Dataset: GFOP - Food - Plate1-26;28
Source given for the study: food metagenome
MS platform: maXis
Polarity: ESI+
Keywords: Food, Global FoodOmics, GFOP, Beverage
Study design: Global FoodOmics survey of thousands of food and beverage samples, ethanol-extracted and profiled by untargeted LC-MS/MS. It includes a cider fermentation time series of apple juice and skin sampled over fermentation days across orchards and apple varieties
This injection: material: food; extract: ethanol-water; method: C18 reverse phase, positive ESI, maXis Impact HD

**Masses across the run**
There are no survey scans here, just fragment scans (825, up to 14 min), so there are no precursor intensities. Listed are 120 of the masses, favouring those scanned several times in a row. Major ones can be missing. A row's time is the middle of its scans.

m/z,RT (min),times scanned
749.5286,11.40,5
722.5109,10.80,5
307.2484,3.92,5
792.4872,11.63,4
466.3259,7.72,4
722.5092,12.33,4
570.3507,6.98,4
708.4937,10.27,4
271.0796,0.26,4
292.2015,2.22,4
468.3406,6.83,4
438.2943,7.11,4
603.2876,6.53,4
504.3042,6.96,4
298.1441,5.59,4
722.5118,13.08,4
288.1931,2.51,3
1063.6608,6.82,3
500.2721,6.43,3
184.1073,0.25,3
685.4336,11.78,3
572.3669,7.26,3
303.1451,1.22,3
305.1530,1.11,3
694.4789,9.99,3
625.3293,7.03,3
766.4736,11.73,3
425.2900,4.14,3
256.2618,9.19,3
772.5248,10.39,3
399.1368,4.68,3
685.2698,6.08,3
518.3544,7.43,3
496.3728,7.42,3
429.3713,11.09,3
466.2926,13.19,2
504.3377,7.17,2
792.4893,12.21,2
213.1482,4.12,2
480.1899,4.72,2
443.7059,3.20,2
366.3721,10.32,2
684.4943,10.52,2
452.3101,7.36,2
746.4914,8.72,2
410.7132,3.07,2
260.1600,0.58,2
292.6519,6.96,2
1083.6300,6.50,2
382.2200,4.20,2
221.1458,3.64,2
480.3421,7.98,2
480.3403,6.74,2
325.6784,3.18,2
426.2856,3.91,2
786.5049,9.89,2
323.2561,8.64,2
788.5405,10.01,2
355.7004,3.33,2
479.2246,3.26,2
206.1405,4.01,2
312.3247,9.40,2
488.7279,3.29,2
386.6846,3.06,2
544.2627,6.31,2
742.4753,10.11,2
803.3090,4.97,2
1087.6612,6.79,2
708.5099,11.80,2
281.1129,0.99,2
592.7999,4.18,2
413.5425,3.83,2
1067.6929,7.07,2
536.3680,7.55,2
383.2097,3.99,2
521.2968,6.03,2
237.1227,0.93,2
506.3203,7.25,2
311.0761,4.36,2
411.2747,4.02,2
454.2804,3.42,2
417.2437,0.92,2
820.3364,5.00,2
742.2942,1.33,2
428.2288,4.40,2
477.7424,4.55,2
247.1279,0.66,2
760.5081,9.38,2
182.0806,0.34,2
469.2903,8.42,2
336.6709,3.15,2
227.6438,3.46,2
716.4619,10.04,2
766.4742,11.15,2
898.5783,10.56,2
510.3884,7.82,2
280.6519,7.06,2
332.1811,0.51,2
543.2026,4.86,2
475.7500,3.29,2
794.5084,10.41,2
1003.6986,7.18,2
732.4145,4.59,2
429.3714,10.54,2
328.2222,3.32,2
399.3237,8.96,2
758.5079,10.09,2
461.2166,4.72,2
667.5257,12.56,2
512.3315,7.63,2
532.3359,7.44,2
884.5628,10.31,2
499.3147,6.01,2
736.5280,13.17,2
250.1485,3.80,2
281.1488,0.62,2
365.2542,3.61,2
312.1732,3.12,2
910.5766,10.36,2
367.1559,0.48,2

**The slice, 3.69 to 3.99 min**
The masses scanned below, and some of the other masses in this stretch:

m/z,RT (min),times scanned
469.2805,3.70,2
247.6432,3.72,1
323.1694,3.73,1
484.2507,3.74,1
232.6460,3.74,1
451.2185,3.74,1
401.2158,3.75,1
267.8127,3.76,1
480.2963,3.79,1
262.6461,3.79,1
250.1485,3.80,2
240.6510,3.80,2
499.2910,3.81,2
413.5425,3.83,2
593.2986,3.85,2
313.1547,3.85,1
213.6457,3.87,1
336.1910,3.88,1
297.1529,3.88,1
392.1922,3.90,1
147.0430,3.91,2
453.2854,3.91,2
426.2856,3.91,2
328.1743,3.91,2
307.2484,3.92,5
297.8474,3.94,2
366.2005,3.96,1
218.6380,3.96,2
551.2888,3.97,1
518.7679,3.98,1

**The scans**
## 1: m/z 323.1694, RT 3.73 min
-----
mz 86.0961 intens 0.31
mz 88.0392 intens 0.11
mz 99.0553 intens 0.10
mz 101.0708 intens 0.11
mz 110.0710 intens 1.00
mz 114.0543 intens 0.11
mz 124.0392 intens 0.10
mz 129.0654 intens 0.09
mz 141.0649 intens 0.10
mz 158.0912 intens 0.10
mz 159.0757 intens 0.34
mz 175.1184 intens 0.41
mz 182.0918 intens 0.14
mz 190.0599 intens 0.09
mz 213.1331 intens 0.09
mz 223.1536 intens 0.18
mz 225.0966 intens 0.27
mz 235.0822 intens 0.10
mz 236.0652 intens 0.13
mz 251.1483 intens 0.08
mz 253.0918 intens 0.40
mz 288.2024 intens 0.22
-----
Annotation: Tentative composition C15H23N4O4+.
Assigned peaks:
253.0918 = C10H13N4O4+ loss of C5H10
251.1483 = C12H19N4O2+ loss of C3H4O2
236.0652 = C10H10N3O4+ loss of C5H13N
225.0966 = C9H13N4O3+ loss of C6H10O
223.1536 = C11H19N4O+
213.1331 = C9H17N4O2+
190.0599 = C9H8N3O2+
182.0918 = C8H12N3O2+
175.1184 = C6H15N4O2+
159.0757 = C6H11N2O3+
158.0912 = C6H12N3O2+
141.0649 = C6H9N2O2+
129.0654 = C5H9N2O2+
124.0392 = C6H6NO2+
114.0543 = C5H8NO2+
110.0710 = C5H8N3+
101.0708 = C4H9N2O+
99.0553 = C4H7N2O+
88.0392 = C3H6NO2+
86.0961 = C5H12N+

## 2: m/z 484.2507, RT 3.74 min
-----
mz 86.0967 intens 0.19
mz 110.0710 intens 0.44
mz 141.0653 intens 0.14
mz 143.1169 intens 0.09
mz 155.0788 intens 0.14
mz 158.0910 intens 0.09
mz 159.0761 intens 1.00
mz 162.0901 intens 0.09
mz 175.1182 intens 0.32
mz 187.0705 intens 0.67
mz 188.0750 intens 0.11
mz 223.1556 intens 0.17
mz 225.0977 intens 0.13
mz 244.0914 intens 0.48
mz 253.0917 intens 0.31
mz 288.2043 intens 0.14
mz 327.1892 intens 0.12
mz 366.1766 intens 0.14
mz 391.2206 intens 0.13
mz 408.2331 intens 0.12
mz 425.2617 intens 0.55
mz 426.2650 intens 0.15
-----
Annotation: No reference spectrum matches. No formula scored well. Fragments with one fitting formula: 86.0967 C5H12N+. Often a marker: 86.0967 (leucine or isoleucine immonium); isomers are possible.

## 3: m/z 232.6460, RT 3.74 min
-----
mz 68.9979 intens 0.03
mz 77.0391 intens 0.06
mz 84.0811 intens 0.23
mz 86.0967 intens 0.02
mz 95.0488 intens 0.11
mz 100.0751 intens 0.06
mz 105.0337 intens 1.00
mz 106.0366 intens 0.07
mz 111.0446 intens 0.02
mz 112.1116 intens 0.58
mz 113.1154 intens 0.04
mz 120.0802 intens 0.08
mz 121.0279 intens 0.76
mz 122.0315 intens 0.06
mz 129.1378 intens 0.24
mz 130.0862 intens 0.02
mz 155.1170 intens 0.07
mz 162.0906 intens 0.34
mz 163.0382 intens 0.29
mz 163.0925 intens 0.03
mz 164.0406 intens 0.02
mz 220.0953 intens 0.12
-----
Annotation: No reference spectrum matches. No formula scored well.

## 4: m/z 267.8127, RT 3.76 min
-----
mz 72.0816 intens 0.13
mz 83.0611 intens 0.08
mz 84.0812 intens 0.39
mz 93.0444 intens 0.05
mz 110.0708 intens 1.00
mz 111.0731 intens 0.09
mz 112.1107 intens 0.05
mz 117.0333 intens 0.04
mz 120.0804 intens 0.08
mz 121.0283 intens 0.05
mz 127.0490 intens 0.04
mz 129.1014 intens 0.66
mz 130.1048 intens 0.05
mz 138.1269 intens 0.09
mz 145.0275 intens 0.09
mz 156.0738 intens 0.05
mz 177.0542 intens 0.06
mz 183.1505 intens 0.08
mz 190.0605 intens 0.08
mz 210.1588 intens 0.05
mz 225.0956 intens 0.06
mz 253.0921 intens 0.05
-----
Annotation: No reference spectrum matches. No formula scored well.

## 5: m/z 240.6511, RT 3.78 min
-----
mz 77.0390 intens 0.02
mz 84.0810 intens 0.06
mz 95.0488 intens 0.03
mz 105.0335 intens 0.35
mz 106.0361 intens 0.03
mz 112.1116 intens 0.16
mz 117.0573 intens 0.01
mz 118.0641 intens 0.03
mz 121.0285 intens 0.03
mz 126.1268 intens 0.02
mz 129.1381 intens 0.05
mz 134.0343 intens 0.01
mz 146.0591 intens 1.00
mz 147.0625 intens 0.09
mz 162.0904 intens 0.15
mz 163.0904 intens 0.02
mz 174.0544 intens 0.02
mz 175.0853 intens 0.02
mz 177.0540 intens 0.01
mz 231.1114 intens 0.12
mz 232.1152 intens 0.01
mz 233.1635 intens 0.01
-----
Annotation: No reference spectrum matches. No formula scored well.

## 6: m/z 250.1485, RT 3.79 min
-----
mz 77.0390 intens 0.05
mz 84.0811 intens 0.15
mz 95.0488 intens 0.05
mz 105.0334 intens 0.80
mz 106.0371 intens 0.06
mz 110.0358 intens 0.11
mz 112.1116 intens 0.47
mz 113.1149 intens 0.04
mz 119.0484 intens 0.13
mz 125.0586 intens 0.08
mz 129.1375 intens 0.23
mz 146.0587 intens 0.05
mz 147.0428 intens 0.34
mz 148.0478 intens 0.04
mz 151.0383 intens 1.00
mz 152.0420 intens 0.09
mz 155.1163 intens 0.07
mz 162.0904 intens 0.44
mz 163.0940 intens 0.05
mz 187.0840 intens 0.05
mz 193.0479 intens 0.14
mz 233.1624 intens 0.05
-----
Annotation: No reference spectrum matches. No formula scored well. Fragments with one fitting formula: 112.1116 C7H14N+, 84.0811 C5H10N+. Often a marker: 84.0811 (lysine or pipecolate immonium); isomers are possible.

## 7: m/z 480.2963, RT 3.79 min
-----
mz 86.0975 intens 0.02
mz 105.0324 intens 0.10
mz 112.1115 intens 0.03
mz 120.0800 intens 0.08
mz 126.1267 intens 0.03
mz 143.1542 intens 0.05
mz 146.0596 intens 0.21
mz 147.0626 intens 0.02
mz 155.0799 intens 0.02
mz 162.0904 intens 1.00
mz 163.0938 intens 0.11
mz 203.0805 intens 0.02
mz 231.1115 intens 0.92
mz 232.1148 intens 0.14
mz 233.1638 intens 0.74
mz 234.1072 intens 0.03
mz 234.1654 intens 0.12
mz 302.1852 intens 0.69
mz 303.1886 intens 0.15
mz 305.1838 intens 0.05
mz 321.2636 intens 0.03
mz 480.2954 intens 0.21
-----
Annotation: Tentative composition C27H38N5O3+.
Possible structures for C27H37N5O3 [M+H]+ (probability):
O=C(Cc1c[nH]c2ccc(O)cc12)NCCCNCCCCNCCCNC(=O)c1ccccc1 (in silico): 0.13
something else: 0.87
Assigned peaks:
480.2954 = C27H38N5O3+ (precursor)
305.1838 = C17H25N2O3+
233.1638 = C14H21N2O+
231.1115 = C13H15N2O2+
162.0904 = C10H12NO+
146.0596 = C9H8NO+
143.1542 = C8H19N2+
120.0800 = C8H10N+
105.0324 = C7H5O+

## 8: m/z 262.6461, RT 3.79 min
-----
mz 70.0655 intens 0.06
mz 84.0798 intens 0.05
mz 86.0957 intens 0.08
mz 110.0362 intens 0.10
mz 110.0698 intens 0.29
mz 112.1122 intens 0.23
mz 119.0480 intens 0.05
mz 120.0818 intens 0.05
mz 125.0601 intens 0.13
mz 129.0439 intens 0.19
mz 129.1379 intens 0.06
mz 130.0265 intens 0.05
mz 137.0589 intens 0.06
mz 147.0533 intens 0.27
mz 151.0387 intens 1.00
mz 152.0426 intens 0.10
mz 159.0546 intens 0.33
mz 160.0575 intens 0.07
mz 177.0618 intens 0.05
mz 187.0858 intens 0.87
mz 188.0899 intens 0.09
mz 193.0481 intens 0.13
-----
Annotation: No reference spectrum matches. No formula scored well.

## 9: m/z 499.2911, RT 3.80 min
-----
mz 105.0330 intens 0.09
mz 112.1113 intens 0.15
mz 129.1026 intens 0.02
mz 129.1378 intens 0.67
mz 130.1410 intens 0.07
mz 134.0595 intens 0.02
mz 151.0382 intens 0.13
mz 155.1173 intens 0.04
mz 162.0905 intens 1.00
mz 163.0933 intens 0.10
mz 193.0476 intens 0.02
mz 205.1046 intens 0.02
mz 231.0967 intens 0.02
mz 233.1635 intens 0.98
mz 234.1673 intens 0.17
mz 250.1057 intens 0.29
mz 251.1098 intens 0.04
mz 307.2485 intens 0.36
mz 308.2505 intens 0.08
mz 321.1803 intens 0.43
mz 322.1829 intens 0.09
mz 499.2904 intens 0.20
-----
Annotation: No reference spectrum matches. No formula scored well. Fragments with one fitting formula: 129.1378 C7H17N2+, 112.1113 C7H14N+.

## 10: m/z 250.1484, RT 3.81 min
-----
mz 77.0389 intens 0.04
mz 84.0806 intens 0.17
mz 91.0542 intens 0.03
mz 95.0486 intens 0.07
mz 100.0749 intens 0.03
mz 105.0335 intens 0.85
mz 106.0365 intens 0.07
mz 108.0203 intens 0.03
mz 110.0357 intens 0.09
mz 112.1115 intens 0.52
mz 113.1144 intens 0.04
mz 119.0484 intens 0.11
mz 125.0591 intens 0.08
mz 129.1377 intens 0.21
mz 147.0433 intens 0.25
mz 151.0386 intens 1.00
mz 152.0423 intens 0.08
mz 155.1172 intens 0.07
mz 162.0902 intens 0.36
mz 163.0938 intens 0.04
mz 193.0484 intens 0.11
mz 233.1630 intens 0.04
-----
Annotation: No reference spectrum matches. No formula scored well. Fragments with one fitting formula: 112.1115 C7H14N+, 84.0806 C5H10N+. Often a marker: 84.0806 (lysine or pipecolate immonium); isomers are possible.

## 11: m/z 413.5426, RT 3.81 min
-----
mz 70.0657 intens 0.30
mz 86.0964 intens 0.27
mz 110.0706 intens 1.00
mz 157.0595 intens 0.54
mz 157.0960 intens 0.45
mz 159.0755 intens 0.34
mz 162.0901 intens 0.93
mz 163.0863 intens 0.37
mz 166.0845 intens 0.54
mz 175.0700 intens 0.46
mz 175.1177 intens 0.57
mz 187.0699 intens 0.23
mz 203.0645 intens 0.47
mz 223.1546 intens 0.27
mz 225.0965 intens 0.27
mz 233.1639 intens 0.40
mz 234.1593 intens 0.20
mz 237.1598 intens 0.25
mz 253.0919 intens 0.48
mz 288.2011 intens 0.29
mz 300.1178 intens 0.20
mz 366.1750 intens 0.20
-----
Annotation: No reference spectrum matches. No formula scored well. Fragments with one fitting formula: 86.0964 C5H12N+, 70.0657 C4H8N+. Often a marker: 86.0964 (leucine or isoleucine immonium), 70.0657 (proline immonium); isomers are possible.

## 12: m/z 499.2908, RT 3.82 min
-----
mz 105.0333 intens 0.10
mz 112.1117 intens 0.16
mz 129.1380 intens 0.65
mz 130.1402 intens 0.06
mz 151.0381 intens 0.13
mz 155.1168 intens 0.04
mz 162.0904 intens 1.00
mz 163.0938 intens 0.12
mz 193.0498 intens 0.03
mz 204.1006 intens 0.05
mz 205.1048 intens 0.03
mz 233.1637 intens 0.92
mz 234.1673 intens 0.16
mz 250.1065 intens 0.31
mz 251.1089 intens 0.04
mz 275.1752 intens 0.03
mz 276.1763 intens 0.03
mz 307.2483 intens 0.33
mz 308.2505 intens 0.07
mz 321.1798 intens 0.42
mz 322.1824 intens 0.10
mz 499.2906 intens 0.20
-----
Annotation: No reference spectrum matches. Ranked ion formulas (unconfirmed): C24H43N4O5S+, score 0.15. Fragments with one fitting formula: 129.1380 C7H17N2+, 112.1117 C7H14N+.

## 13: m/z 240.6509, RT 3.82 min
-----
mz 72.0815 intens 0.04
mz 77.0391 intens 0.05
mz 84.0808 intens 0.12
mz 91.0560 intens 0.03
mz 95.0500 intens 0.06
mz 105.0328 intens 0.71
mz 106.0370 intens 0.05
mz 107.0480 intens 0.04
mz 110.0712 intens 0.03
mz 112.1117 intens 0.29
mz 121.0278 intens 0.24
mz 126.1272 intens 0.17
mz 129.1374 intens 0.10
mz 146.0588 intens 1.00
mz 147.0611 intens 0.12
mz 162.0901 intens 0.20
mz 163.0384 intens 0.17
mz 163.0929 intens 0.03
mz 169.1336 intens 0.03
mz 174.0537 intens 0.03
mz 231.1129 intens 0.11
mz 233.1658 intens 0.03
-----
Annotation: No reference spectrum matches. No formula scored well.

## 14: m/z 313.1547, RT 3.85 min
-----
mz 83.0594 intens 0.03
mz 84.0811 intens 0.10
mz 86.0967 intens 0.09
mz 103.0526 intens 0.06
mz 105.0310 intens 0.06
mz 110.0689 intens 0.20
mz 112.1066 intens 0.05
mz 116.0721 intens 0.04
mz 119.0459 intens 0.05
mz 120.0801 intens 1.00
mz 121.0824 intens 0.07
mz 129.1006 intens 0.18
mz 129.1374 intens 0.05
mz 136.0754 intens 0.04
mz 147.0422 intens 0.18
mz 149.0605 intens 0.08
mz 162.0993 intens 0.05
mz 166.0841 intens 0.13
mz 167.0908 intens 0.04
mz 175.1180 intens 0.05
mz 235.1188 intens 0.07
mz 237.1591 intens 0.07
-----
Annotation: Likely Phe-Phe, NC(Cc1ccccc1)C(=O)NC(Cc1ccccc1)C(=O)O or a close isomer (C18H20N2O3, [M+H]+). Class: Carboxylic acids and derivatives.
Assigned peaks:
166.0841 = C9H12NO2+
147.0422 = C9H7O2+
136.0754 = C8H10NO+
129.1006 = C6H13N2O+
120.0801 = C8H10N+
105.0310 = C7H5O+
103.0526 = C8H7+
86.0967 = C5H12N+
84.0811 = C5H10N+

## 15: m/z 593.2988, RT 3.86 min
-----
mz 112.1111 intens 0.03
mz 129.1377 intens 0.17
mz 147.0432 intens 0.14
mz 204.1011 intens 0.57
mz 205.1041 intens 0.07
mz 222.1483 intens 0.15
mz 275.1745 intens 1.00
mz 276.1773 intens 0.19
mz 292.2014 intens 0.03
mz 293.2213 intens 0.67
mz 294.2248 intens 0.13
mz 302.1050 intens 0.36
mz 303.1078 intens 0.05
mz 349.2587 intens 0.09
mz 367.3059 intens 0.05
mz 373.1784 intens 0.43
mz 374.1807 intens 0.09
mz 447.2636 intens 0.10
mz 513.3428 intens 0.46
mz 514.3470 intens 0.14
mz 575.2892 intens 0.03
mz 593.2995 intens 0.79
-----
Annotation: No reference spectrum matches. No formula scored well. Mass differences fit SO3 to 513.3428. Fragments with one fitting formula: 129.1377 C7H17N2+.

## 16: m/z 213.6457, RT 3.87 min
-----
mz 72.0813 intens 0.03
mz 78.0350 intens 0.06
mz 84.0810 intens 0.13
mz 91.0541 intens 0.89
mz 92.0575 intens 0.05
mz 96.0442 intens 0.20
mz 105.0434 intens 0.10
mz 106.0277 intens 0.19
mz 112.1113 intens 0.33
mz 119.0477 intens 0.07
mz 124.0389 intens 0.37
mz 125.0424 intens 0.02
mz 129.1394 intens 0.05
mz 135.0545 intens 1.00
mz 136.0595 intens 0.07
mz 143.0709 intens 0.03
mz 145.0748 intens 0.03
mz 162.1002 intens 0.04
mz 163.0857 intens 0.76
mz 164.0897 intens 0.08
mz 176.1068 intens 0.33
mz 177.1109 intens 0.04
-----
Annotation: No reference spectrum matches. No formula scored well.

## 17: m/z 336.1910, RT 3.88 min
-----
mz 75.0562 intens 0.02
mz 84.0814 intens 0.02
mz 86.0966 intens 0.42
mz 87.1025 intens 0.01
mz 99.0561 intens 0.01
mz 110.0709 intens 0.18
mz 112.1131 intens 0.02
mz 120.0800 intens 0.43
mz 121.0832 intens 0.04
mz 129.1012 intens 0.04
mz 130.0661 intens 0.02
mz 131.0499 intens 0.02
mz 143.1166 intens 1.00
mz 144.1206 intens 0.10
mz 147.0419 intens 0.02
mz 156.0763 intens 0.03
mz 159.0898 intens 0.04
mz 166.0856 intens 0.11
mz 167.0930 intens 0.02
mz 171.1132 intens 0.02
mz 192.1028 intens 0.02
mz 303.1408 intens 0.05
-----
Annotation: C17H26N3O4+; most likely C17H25N3O4 as [M+H]+. No structure assigned.
Assigned peaks:
166.0856 = C9H12NO2+
143.1166 = C7H15N2O+
120.0800 = C8H10N+
110.0709 = C5H8N3+
86.0966 = C5H12N+

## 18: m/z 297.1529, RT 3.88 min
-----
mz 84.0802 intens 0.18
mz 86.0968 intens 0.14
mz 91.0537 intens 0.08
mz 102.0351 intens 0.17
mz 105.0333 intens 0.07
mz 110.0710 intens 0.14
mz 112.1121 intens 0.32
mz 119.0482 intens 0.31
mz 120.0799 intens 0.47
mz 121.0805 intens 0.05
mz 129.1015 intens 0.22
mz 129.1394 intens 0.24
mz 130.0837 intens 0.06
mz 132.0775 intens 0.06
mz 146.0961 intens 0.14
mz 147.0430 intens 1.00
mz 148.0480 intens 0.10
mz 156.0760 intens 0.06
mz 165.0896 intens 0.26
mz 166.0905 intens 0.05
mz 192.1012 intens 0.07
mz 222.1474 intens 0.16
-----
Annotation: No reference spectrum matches. Ranked ion formulas (unconfirmed): C13H21N4O4+, score 0.12. Fragments with one fitting formula: 120.0799 C8H10N+, 112.1121 C7H14N+, 91.0537 C7H7+, 86.0968 C5H12N+, 84.0802 C5H10N+. Often a marker: 120.0799 (phenylalanine immonium), 84.0802 (lysine or pipecolate immonium); isomers are possible.

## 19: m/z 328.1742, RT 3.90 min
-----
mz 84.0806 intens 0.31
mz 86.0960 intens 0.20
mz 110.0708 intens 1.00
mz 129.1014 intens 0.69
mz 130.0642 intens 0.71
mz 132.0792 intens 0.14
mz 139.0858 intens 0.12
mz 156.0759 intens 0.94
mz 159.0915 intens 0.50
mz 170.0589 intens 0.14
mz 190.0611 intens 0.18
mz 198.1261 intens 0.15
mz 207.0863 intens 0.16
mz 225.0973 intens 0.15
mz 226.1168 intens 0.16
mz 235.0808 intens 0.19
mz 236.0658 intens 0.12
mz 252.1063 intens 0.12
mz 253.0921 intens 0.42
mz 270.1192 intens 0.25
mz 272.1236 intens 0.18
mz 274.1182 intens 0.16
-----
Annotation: Tentative composition C17H27KN3O+. This ion alone may not settle the call.
Assigned peaks:
207.0863 = C9H16KN2O+
198.1261 = C14H16N+
190.0611 = C9H13KNO+
170.0589 = C11H8NO+
159.0915 = C10H11N2+
156.0759 = C6H15KNO+
132.0792 = C9H10N+
130.0642 = C9H8N+
129.1014 = C6H13N2O+
110.0708 = C5H8N3+
86.0960 = C5H12N+
84.0806 = C5H10N+

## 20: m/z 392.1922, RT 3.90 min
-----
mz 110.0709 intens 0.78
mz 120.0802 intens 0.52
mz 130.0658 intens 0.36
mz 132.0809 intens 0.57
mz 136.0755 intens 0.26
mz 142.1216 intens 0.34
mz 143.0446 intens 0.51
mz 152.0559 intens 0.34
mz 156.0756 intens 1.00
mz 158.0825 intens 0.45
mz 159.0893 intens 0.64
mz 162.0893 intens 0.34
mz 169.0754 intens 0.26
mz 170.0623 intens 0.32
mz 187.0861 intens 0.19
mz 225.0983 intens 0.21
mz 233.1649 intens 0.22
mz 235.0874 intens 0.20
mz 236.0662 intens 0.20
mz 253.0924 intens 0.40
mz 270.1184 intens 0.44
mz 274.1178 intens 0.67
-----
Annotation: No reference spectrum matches. No formula scored well. Fragments with one fitting formula: 136.0755 C8H10NO+, 120.0802 C8H10N+. Often a marker: 136.0755 (tyrosine immonium), 120.0802 (phenylalanine immonium); isomers are possible.

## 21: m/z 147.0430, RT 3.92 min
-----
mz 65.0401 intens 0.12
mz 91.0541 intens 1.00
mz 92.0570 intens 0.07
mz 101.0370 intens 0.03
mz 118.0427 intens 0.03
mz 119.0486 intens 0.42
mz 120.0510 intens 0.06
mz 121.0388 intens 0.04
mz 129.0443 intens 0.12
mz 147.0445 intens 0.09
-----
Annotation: Ion formula C9H7O2+; adduct and structure open.
Assigned peaks:
119.0486 = C8H7O+ loss of CO
91.0541 = C7H7+ loss of C2O2

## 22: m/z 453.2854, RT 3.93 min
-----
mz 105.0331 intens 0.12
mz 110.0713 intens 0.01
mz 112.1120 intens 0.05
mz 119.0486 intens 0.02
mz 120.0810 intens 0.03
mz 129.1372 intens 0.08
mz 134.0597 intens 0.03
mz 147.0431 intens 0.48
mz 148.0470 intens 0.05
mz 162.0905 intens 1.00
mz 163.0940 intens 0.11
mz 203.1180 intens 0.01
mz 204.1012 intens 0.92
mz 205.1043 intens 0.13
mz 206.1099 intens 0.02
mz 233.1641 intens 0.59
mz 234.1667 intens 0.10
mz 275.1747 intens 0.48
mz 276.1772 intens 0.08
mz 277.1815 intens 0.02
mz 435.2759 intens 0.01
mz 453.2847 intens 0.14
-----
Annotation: C26H37N4O3+; most likely C26H36N4O3 as [M+H]+. No structure assigned.
Possible structures for C26H36N4O3 [M+H]+ (probability):
O=C(C=Cc1ccc(O)cc1)NCCCNCCCCNCCCNC(=O)c1ccccc1 (in silico): 0.16
something else: 0.84
Assigned peaks:
453.2847 = C26H37N4O3+ (precursor)
233.1641 = C14H21N2O+
204.1012 = C12H14NO2+
162.0905 = C10H12NO+
147.0431 = C9H7O2+
129.1372 = C7H17N2+
112.1120 = C7H14N+
105.0331 = C7H5O+

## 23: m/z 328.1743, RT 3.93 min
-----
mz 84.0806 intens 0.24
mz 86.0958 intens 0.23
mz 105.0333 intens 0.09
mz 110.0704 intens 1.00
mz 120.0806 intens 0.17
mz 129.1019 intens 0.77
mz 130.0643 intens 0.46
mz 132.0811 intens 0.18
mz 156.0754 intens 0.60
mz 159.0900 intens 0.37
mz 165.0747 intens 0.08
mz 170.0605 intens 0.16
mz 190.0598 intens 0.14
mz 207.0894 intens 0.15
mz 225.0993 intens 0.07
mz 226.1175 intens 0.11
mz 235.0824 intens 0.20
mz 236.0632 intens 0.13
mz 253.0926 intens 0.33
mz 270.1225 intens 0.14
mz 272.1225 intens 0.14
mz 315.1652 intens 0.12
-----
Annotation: Tentative composition C17H27KN3O+. This ion alone may not settle the call.
Assigned peaks:
270.1225 = C15H21KNO+ loss of C2H6N2
207.0894 = C9H16KN2O+
190.0598 = C9H13KNO+
159.0900 = C10H11N2+
132.0811 = C9H10N+
130.0643 = C9H8N+
129.1019 = C6H13N2O+
120.0806 = C8H10N+
110.0704 = C5H8N3+
105.0333 = C7H5O+
86.0958 = C5H12N+
84.0806 = C5H10N+

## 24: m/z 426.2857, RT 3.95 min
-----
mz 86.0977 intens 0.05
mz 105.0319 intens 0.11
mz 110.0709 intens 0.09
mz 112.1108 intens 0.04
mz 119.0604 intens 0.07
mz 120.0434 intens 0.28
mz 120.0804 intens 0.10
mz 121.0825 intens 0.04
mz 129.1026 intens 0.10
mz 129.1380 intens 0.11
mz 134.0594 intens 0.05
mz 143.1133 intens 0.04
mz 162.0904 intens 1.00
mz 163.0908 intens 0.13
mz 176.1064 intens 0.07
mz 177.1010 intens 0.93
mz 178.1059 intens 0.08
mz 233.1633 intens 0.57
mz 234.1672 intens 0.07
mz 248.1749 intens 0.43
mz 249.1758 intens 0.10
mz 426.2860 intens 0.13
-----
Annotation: C24H36N5O2+; most likely C24H35N5O2 as [M+H]+. No structure assigned. This scan alone may not settle the call.
Assigned peaks:
426.2860 = C24H36N5O2+ (precursor)
233.1633 = C14H21N2O+
177.1010 = C10H13N2O+
176.1064 = C11H14NO+
162.0904 = C10H12NO+
134.0594 = C8H8NO+
129.1380 = C7H17N2+
129.1026 = C6H13N2O+
120.0804 = C8H10N+
120.0434 = C7H6NO+
119.0604 = C7H7N2+
112.1108 = C7H14N+
110.0709 = C5H8N3+
105.0319 = C7H5O+

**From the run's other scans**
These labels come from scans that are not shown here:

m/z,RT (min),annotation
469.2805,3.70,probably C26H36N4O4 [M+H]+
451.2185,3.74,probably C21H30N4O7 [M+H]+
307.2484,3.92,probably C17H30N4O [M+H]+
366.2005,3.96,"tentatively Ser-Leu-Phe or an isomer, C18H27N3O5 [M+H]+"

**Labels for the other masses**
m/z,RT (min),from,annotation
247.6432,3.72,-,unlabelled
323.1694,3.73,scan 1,tentatively C15H23N4O4+
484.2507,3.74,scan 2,unlabelled
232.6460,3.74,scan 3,unlabelled
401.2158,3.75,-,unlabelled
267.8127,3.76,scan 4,unlabelled
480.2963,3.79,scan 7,tentatively C27H38N5O3+
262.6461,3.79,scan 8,unlabelled
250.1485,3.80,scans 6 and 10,unlabelled
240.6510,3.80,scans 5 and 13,unlabelled
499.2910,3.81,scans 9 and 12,unlabelled
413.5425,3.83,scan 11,unlabelled
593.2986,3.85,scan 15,unlabelled
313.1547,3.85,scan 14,"likely Phe-Phe or an isomer, C18H20N2O3 [M+H]+"
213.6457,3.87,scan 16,unlabelled
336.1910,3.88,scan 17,probably C17H25N3O4 [M+H]+
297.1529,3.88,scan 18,unlabelled
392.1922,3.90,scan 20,unlabelled
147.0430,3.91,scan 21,C9H7O2+
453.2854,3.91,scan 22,probably C26H36N4O3 [M+H]+
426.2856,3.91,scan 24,probably C24H35N5O2 [M+H]+
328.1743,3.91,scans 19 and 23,tentatively C17H27KN3O+
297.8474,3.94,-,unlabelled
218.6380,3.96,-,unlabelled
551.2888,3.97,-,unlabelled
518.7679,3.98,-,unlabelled